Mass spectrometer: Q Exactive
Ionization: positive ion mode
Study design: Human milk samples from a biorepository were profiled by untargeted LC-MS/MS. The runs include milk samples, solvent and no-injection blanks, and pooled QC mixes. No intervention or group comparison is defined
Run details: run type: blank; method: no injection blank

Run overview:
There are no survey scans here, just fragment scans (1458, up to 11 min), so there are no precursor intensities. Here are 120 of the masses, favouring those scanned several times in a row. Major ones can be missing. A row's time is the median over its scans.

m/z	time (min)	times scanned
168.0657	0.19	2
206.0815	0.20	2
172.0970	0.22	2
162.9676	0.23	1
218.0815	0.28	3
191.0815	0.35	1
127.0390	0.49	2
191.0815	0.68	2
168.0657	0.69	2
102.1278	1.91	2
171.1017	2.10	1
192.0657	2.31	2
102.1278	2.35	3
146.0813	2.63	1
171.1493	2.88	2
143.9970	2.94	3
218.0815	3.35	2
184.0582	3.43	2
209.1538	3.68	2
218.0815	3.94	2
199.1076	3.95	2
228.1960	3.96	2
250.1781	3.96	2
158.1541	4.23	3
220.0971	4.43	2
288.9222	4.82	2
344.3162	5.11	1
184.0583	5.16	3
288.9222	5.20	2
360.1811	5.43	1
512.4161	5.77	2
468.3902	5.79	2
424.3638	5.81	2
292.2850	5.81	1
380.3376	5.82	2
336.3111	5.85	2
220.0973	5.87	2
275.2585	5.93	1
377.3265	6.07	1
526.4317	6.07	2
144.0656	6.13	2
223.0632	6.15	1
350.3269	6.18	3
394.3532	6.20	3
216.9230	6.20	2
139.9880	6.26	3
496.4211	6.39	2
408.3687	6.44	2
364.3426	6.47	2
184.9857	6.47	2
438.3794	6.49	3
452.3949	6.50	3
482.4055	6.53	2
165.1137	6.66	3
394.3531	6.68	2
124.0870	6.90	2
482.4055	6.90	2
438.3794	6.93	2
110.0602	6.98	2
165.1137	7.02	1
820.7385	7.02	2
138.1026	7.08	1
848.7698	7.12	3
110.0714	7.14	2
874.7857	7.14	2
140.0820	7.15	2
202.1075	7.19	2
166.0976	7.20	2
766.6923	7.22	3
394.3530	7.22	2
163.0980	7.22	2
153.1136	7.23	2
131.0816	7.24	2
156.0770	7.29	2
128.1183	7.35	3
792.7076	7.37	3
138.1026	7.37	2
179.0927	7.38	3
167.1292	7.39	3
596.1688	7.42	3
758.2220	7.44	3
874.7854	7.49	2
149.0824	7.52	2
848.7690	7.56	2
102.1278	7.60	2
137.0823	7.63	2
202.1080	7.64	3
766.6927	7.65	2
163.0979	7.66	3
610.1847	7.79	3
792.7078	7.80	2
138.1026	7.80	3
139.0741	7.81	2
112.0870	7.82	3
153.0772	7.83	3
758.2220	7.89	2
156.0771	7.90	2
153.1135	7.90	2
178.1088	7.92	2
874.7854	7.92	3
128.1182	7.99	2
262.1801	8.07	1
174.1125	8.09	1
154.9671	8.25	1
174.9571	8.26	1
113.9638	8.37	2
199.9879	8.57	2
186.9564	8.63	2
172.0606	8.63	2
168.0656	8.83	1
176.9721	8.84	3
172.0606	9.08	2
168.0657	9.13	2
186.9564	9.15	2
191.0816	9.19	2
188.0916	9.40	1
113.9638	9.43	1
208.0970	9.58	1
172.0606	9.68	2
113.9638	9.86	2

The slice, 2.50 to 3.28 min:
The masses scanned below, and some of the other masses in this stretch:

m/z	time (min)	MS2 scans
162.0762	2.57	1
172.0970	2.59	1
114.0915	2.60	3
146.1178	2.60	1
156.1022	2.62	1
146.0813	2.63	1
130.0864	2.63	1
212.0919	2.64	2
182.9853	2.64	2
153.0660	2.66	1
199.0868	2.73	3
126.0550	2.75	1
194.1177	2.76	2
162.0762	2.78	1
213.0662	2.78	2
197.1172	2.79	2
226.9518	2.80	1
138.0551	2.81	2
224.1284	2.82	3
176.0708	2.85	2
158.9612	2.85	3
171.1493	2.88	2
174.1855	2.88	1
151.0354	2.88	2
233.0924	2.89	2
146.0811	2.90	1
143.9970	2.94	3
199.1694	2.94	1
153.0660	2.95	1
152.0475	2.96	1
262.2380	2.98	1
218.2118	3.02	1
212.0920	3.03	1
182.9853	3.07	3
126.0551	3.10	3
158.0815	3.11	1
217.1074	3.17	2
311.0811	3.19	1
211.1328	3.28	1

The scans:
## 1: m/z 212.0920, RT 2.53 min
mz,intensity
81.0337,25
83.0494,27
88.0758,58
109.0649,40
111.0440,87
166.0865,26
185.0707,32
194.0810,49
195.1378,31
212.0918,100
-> Likely formula C10H13NO4 ([M+H]+, ion C10H14NO4+). Estimated probability 0.90.
Peaks: 81.0337 C5H5O+; 83.0494 C5H7O+; 88.0758 C4H10NO+; 109.0649 C7H9O+; 111.0440 C6H7O2+; 166.0865 C9H12NO2+ loss of CH2O2; 194.0810 C10H12NO3+ loss of H2O; 212.0918 C10H14NO4+ precursor

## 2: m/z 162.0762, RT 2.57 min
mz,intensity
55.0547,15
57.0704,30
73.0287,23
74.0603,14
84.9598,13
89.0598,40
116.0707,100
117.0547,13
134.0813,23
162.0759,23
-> Composition C6H12NO4+; not identified further. Estimated probability 1.00.
Peaks: 55.0547 C4H7+; 57.0704 C4H9+; 73.0287 C3H5O2+ loss of C3H7NO2; 74.0603 C3H8NO+ loss of C3H4O3; 89.0598 C4H9O2+ loss of C2H3NO2; 116.0707 C5H10NO2+ loss of CH2O2; 117.0547 C5H9O3+ loss of CH3NO; 134.0813 C5H12NO3+ loss of CO; 162.0759 C6H12NO4+ precursor

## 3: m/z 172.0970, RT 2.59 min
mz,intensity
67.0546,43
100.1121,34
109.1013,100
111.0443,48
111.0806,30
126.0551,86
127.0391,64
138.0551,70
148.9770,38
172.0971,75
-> Composition C8H14NO3+; not identified further. Estimated probability 1.00.
Peaks: 67.0546 C5H7+; 100.1121 C6H14N+ loss of C2O3; 111.0443 C6H7O2+ loss of C2H7NO; 111.0806 C7H11O+ loss of CH3NO2; 126.0551 C6H8NO2+ loss of C2H6O; 127.0391 C6H7O3+ loss of C2H7N; 138.0551 C7H8NO2+; 172.0971 C8H14NO3+ precursor

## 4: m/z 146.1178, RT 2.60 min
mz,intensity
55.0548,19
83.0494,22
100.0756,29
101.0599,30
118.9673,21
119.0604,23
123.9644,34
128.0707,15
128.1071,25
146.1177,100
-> Composition C7H16NO2+; not identified further.

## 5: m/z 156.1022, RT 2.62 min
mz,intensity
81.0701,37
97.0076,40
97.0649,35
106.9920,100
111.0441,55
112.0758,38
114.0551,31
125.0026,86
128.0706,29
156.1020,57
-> Likely formula C8H13NO2 ([M+H]+, ion C8H14NO2+). Estimated probability 0.78.
Peaks: 81.0701 C6H9+ loss of C2H5NO2; 97.0649 C6H9O+ loss of C2H5NO; 111.0441 C6H7O2+ loss of C2H7N; 112.0758 C6H10NO+ loss of C2H4O; 114.0551 C5H8NO2+ loss of C3H6; 128.0706 C6H10NO2+ loss of C2H4; 156.1020 C8H14NO2+ precursor

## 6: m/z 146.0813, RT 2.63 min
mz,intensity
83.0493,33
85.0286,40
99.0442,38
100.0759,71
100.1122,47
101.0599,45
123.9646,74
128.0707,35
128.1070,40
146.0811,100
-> Neutral losses: H2O to 128.0707, CH3NO to 101.0599, CH2O2 to 100.0759. Low-mass fragments fit 128.0707 C6H10NO2+, 101.0599 C5H9O2+, 100.0759 C5H10NO+, 99.0442 C5H7O2+, 85.0286 C4H5O2+, 83.0493 C5H7O+.

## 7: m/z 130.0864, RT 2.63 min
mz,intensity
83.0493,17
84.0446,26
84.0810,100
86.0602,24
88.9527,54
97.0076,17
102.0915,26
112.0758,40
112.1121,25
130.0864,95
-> Likely formula C6H11NO2 ([M+H]+, ion C6H12NO2+). Estimated probability 0.81.
Peaks: 83.0493 C5H7O+ loss of CH5NO; 84.0446 C4H6NO+ loss of C2H6O; 84.0810 C5H10N+ loss of CH2O2; 86.0602 C4H8NO+ loss of C2H4O; 102.0915 C5H12NO+ loss of CO; 112.0758 C6H10NO+ loss of H2O; 130.0864 C6H12NO2+ precursor

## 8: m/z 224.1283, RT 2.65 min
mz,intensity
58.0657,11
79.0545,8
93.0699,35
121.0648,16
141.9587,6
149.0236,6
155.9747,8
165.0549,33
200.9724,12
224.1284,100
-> Composition C12H18NO3+; not identified further. Estimated probability 1.00.
Peaks: 58.0657 C3H8N+; 79.0545 C6H7+; 93.0699 C7H9+; 121.0648 C8H9O+; 165.0549 C9H9O3+ loss of C3H9N; 224.1284 C12H18NO3+ precursor

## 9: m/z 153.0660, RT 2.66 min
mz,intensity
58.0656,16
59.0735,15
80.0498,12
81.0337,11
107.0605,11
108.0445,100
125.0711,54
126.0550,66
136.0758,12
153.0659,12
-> Likely formula C7H8N2O2 ([M+H]+, ion C7H9N2O2+). Estimated probability 0.85.
Peaks: 80.0498 C5H6N+ loss of C2H3NO2; 81.0337 C5H5O+ loss of C2H4N2O; 107.0605 C6H7N2+ loss of CH2O2; 108.0445 C6H6NO+ loss of CH3NO; 125.0711 C6H9N2O+ loss of CO; 126.0550 C6H8NO2+ loss of HCN; 153.0659 C7H9N2O2+ precursor

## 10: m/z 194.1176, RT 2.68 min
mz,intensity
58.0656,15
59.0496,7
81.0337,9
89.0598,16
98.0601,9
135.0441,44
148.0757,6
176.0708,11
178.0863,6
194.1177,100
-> Composition C11H16NO2+; not identified further. Estimated probability 0.99.
Peaks: 58.0656 C3H8N+; 59.0496 C3H7O+; 81.0337 C5H5O+; 98.0601 C5H8NO+ loss of C6H8O; 135.0441 C8H7O2+ loss of C3H9N; 148.0757 C9H10NO+ loss of C2H6O; 178.0863 C10H12NO2+ loss of CH4; 194.1177 C11H16NO2+ precursor
Candidates, with the chance of each: (3-carboxyphenyl)methyl-trimethylazanium, C[N+](C)(C)Cc1cccc(C(=O)O)c1 as [M]+ (21%); (4-carboxyphenyl)methyl-trimethylazanium, C[N+](C)(C)Cc1ccc(C(=O)O)cc1 as [M]+ (15%); 1,3-Benzodioxolylbutanamine, CCC(N)Cc1ccc2c(c1)OCO2 as [M+H]+ (8%); C[N+](C)(C)Cc1ccc2c(c1)OCO2 as [M]+ (in silico) (3%); not listed (53%)

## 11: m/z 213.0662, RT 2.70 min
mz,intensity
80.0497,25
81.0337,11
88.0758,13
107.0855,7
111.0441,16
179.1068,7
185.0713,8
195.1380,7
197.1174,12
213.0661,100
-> Likely formula C12H8N2O2 ([M+H]+, ion C12H9N2O2+).

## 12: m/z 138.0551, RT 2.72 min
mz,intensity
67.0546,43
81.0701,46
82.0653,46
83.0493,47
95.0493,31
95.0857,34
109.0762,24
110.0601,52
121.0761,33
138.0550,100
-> Composition C7H8NO2+; not identified further. Estimated probability 0.99.
Peaks: 67.0546 C5H7+ loss of C2HNO2; 82.0653 C5H8N+ loss of C2O2; 83.0493 C5H7O+ loss of C2HNO; 95.0493 C6H7O+ loss of HNCO; 110.0601 C6H8NO+ loss of CO; 138.0550 C7H8NO2+ precursor

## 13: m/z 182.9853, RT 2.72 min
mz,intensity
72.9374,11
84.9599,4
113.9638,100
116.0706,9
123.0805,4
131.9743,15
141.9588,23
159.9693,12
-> Likely inorganic or metal-containing ion. Estimated probability 0.80.

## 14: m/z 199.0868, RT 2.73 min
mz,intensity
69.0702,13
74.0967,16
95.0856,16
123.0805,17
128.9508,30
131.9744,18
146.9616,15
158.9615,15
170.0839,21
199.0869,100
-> Ion formula probably C12H11N2O+. A better scan would help confirm this.

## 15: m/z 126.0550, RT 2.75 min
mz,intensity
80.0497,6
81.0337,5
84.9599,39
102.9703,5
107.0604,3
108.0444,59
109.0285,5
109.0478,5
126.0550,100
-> Likely formula C6H7NO2 ([M+H]+, ion C6H8NO2+). Estimated probability 0.96. Class: Phenols.
Peaks: 80.0497 C5H6N+ loss of CH2O2; 81.0337 C5H5O+ loss of CH3NO; 108.0444 C6H6NO+ loss of H2O; 109.0285 C6H5O2+ loss of NH3; 126.0550 C6H8NO2+ precursor
Candidates for C6H7NO2 [M+H]+, with the chance of each: 4-aminobenzene-1,3-diol, Nc1ccc(O)cc1O (11%); 4-Aminocatechol, Nc1ccc(O)c(O)c1 (11%); 3-aminobenzene-1,2-diol, Nc1cccc(O)c1O (7%); 2-aminobenzene-1,3-diol, Nc1c(O)cccc1O (5%); aminohydroquinone, Nc1cc(O)ccc1O (4%); not listed (62%)

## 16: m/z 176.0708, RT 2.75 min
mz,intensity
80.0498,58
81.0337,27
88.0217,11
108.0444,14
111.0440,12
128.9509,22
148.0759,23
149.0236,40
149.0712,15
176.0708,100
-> Ion formula probably C10H10NO2+.

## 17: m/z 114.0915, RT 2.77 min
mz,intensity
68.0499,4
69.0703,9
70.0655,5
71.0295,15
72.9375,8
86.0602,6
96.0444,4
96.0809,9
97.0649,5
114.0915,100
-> Likely formula C6H11NO ([M+H]+, ion C6H12NO+). Estimated probability 0.76.
Peaks: 68.0499 C4H6N+ loss of C2H6O; 69.0703 C5H9+ loss of CH3NO; 70.0655 C4H8N+ loss of C2H4O; 86.0602 C4H8NO+ loss of C2H4; 96.0809 C6H10N+ loss of H2O; 97.0649 C6H9O+ loss of NH3; 114.0915 C6H12NO+ precursor
Candidates for C6H11NO [M+H]+, with the chance of each: Caprolactam, OC1=NCCCCC1 (12%); 3-iminohexan-2-one, CCCC(=N)C(C)=O (5%); not listed (83%)

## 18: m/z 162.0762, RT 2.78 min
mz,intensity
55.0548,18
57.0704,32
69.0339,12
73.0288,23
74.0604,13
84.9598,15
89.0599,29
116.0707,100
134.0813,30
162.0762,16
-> Composition C6H12NO4+; not identified further. Estimated probability 1.00.
Peaks: 55.0548 C4H7+; 57.0704 C4H9+; 69.0339 C4H5O+ loss of C2H7NO3; 73.0288 C3H5O2+ loss of C3H7NO2; 74.0604 C3H8NO+ loss of C3H4O3; 89.0599 C4H9O2+ loss of C2H3NO2; 116.0707 C5H10NO2+ loss of CH2O2; 134.0813 C5H12NO3+ loss of CO; 162.0762 C6H12NO4+ precursor

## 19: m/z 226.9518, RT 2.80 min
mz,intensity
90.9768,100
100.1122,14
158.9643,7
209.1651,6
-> Likely salt cluster ion. Estimated probability 0.97.

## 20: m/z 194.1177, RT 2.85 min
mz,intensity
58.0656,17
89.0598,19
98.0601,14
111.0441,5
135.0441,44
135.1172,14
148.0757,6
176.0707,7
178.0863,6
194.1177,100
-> Composition C11H16NO2+; not identified further. Estimated probability 1.00.
Peaks: 58.0656 C3H8N+; 98.0601 C5H8NO+ loss of C6H8O; 111.0441 C6H7O2+ loss of C5H9N; 135.0441 C8H7O2+ loss of C3H9N; 135.1172 C10H15+ loss of CHNO2; 148.0757 C9H10NO+ loss of C2H6O; 178.0863 C10H12NO2+ loss of CH4; 194.1177 C11H16NO2+ precursor
Candidates for C11H15NO2 [M+H]+, with the chance of each: 3,4-Methylenedioxy-N-methylamphetamine (MDMA), CNC(C)Cc1ccc2c(c1)OCO2 (41%); 1,3-Benzodioxolylbutanamine, CCC(N)Cc1ccc2c(c1)OCO2 (6%); not listed (53%)

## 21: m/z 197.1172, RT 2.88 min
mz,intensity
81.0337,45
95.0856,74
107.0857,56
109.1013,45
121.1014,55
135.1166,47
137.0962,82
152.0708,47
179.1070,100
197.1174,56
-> Level 4: C11H17O3+.
Peaks: 81.0337 C5H5O+; 95.0856 C7H11+; 107.0857 C8H11+ loss of C3H6O3; 109.1013 C8H13+ loss of C3H4O3; 121.1014 C9H13+ loss of C2H4O3; 135.1166 C10H15+ loss of CH2O3; 137.0962 C9H13O+ loss of C2H4O2; 179.1070 C11H15O2+ loss of H2O; 197.1174 C11H17O3+ precursor

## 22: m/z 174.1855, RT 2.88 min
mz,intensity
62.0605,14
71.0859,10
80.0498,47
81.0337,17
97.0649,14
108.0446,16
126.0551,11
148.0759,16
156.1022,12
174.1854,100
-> Likely formula C10H23NO ([M+H]+, ion C10H24NO+).

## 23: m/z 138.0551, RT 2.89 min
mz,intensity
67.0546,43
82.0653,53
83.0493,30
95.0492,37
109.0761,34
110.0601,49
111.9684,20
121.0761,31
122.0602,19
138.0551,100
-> Composition C7H8NO2+; not identified further. Estimated probability 0.99.
Peaks: 67.0546 C5H7+ loss of C2HNO2; 82.0653 C5H8N+ loss of C2O2; 83.0493 C5H7O+ loss of C2HNO; 95.0492 C6H7O+ loss of HNCO; 110.0601 C6H8NO+ loss of CO; 138.0551 C7H8NO2+ precursor

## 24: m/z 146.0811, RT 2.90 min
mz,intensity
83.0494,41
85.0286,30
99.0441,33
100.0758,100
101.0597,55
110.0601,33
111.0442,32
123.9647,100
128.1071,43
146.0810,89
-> Composition C6H12NO3+; not identified further. Estimated probability 0.99.
Peaks: 83.0494 C5H7O+ loss of CH5NO2; 85.0286 C4H5O2+ loss of C2H7NO; 99.0441 C5H7O2+ loss of CH5NO; 100.0758 C5H10NO+ loss of CH2O2; 101.0597 C5H9O2+ loss of CH3NO; 110.0601 C6H8NO+ loss of 2 H2O; 111.0442 C6H7O2+ loss of H2O + NH3; 146.0810 C6H12NO3+ precursor

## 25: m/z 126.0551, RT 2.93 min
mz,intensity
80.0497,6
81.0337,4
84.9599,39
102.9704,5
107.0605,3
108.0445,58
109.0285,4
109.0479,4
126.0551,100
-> Likely formula C6H7NO2 ([M+H]+, ion C6H8NO2+). Estimated probability 0.96.
Peaks: 80.0497 C5H6N+ loss of CH2O2; 81.0337 C5H5O+ loss of CH3NO; 108.0445 C6H6NO+ loss of H2O; 109.0285 C6H5O2+ loss of NH3; 126.0551 C6H8NO2+ precursor
Candidates for C6H7NO2 [M+H]+, with the chance of each: 4-aminobenzene-1,3-diol, Nc1ccc(O)cc1O (6%); 4-Aminocatechol, Nc1ccc(O)c(O)c1 (6%); 3-aminobenzene-1,2-diol, Nc1cccc(O)c1O (6%); 2-aminobenzene-1,3-diol, Nc1c(O)cccc1O (5%); aminohydroquinone, Nc1cc(O)ccc1O (4%); not listed (73%)

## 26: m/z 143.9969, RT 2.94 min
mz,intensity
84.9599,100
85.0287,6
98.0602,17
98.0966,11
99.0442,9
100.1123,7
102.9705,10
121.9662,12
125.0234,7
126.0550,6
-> No confident match or formula.

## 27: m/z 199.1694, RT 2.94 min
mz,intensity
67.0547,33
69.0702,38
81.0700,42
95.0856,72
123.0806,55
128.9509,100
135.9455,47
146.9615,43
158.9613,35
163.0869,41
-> Ion formula probably C12H23O2+.

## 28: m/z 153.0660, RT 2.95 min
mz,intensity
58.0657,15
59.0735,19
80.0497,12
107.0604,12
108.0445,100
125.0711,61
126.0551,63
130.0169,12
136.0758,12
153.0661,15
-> Composition C7H9N2O2+; not identified further. Estimated probability 1.00.
Peaks: 80.0497 C5H6N+ loss of C2H3NO2; 107.0604 C6H7N2+ loss of CH2O2; 108.0445 C6H6NO+ loss of CH3NO; 125.0711 C6H9N2O+ loss of CO; 126.0551 C6H8NO2+ loss of HCN; 153.0661 C7H9N2O2+ precursor

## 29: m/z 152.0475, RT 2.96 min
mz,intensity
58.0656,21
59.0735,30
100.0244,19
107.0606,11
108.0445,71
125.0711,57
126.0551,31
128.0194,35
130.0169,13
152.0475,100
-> Low-mass fragments fit 108.0445 C6H6NO+, 58.0656 C3H8N+.

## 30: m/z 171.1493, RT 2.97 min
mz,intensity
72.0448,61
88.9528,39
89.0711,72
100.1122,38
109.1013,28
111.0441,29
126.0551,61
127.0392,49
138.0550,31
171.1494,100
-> Likely formula C9H18N2O ([M+H]+, ion C9H19N2O+).

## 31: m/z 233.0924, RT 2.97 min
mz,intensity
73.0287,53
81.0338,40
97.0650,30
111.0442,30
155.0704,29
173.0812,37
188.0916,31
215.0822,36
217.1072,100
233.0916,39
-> Composition C12H13N2O3+; not identified further. Estimated probability 0.97.
Peaks: 73.0287 C3H5O2+; 81.0338 C5H5O+; 97.0650 C6H9O+; 111.0442 C6H7O2+; 155.0704 C8H11O3+ loss of C4H2N2; 215.0822 C12H11N2O2+ loss of H2O; 233.0916 C12H13N2O3+ precursor

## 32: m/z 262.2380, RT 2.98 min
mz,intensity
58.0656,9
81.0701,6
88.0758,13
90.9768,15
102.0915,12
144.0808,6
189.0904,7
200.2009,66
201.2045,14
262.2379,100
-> [M+H]+ of C14H31NO3; best candidate, uncertain: 2-[2-(2-hydroxyethoxy)ethyl-octylamino]ethanol, CCCCCCCCN(CCO)CCOCCO. Estimated probability 0.64.
Peaks: 58.0656 C3H8N+; 81.0701 C6H9+; 88.0758 C4H10NO+; 102.0915 C5H12NO+; 200.2009 C12H26NO+ loss of C2H6O2; 262.2379 C14H32NO3+ precursor
Candidates for C14H31NO3 [M+H]+, with the chance of each: 2-[2-(2-hydroxyethoxy)ethyl-octylamino]ethanol, CCCCCCCCN(CCO)CCOCCO (64%); not listed (36%)

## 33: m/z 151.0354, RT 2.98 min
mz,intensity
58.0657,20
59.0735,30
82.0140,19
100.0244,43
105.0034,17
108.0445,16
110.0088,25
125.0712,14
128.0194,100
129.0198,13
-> Probably not a sample metabolite as such: magnesium adduct ion, MgC5H7N2O2+. A better scan would help confirm this. Estimated probability 0.77.

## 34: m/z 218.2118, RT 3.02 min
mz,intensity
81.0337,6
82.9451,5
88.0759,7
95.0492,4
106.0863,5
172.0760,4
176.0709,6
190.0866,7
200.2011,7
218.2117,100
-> Ion formula probably C12H28NO2+.

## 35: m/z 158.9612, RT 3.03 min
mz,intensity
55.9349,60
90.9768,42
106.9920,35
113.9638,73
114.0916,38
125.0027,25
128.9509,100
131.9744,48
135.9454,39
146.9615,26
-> Likely inorganic or metal-containing ion. Estimated probability 0.80.

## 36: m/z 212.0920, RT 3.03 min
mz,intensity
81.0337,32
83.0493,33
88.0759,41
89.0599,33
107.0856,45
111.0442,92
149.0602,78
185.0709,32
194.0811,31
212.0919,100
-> Likely formula C10H13NO4 ([M+H]+, ion C10H14NO4+). Estimated probability 0.84.
Peaks: 81.0337 C5H5O+; 83.0493 C5H7O+; 88.0759 C4H10NO+; 89.0599 C4H9O2+; 107.0856 C8H11+; 111.0442 C6H7O2+; 149.0602 C9H9O2+ loss of CH5NO2; 194.0811 C10H12NO3+ loss of H2O; 212.0919 C10H14NO4+ precursor
Candidates for C10H13NO4 [M+H]+, with the chance of each: methyldopa, CC(N)(Cc1ccc(O)c(O)c1)C(=O)O (12%); not listed (88%)

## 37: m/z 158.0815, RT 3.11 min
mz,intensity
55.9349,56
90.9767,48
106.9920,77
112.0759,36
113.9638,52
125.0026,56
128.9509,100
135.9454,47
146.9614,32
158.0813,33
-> Ion formula probably C7H12NO3+. Some main peaks are unassigned, so the spectrum may be mixed.

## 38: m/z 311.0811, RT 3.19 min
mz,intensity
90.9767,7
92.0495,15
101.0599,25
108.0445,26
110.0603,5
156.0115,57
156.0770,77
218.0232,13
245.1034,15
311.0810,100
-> Neutral formula C12H14N4O4S ([M+H]+); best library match Sulfadimethoxine, SMILES COc1cc(NS(=O)(=O)c2ccc(N)cc2)nc(OC)n1. The isomer Sulfadoxine (COc1ncnc(NS(=O)(=O)c2ccc(N)cc2)c1OC) fits about as well.
Peaks: 92.0495 C6H6N+; 108.0445 C6H6NO+; 110.0603 C6H8NO+; 156.0115 C6H6NO2S+; 156.0770 C6H10N3O2+; 218.0232 C6H8N3O4S+ loss of C6H7N; 245.1034 C12H13N4O2+ loss of H2O2S; 311.0810 C12H15N4O4S+ precursor

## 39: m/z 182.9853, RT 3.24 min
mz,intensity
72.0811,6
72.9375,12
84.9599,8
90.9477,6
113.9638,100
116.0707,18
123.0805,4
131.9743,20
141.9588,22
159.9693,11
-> Likely inorganic or metal-containing ion. Estimated probability 0.80.

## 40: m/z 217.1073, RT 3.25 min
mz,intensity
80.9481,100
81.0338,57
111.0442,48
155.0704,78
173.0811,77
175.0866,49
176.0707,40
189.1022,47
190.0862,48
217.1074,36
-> Ion formula probably C10H17O5+. A better scan would help confirm this.

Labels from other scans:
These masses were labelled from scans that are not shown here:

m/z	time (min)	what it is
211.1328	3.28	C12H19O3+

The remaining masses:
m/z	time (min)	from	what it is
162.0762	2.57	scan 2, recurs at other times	C6H12NO4+ (perhaps background, or a peak's tail)
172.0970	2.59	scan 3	C8H14NO3+
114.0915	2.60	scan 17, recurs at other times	probably C6H11NO [M+H]+ (perhaps background, or a peak's tail)
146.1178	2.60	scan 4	probably C7H16NO2+
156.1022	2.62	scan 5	probably C8H13NO2 [M+H]+
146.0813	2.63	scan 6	no label
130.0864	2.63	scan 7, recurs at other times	probably C6H11NO2 [M+H]+ (perhaps background, or a peak's tail)
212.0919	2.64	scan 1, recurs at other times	probably C10H13NO4 [M+H]+ (perhaps background, or a peak's tail)
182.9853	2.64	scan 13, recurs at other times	probably an inorganic or metal-containing ion (perhaps background, or a peak's tail)
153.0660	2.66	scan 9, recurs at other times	probably C7H8N2O2 [M+H]+ (perhaps background, or a peak's tail)
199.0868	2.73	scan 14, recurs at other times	tentatively C12H11N2O+ (perhaps background, or a peak's tail)
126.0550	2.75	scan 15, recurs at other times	probably C6H7NO2 [M+H]+ (perhaps background, or a peak's tail)
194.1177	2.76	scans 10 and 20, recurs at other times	C11H16NO2+ (perhaps background, or a peak's tail)
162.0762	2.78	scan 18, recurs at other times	C6H12NO4+ (perhaps background, or a peak's tail)
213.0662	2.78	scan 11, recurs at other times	probably C12H8N2O2 [M+H]+ (perhaps background, or a peak's tail)
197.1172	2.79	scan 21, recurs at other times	C11H17O3+ (perhaps background, or a peak's tail)
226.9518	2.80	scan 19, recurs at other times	probably a salt cluster ion (perhaps background, or a peak's tail)
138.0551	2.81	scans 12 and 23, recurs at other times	C7H8NO2+ (perhaps background, or a peak's tail)
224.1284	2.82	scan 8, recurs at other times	C12H18NO3+ (perhaps background, or a peak's tail)
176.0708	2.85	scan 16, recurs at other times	tentatively C10H10NO2+ (perhaps background, or a peak's tail)
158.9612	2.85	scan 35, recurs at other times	probably an inorganic or metal-containing ion (perhaps background, or a peak's tail)
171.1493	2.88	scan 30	probably C9H18N2O [M+H]+
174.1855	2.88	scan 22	probably C10H23NO [M+H]+
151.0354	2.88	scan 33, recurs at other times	probably a magnesium adduct ion (perhaps background, or a peak's tail)
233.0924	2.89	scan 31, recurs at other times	C12H13N2O3+ (perhaps background, or a peak's tail)
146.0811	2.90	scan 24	C6H12NO3+
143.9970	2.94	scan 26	no label
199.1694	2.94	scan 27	tentatively C12H23O2+
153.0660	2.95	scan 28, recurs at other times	C7H9N2O2+ (perhaps background, or a peak's tail)
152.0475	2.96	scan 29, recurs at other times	no label (perhaps background, or a peak's tail)
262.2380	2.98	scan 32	tentatively 2-[2-(2-hydroxyethoxy)ethyl-octylamino]ethanol, C14H31NO3 [M+H]+, usually a lab contaminant
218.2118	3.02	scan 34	tentatively C12H28NO2+
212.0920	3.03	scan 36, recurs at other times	probably C10H13NO4 [M+H]+ (perhaps background, or a peak's tail)
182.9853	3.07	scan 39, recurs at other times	probably an inorganic or metal-containing ion (perhaps background, or a peak's tail)
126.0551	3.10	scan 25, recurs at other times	probably C6H7NO2 [M+H]+ (perhaps background, or a peak's tail)
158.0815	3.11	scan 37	tentatively C7H12NO3+ (the spectrum may be mixed)
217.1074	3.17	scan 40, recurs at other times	tentatively C10H17O5+ (perhaps background, or a peak's tail)
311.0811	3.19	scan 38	putatively Sulfadimethoxine or an isomer, C12H14N4O4S [M+H]+, often an added standard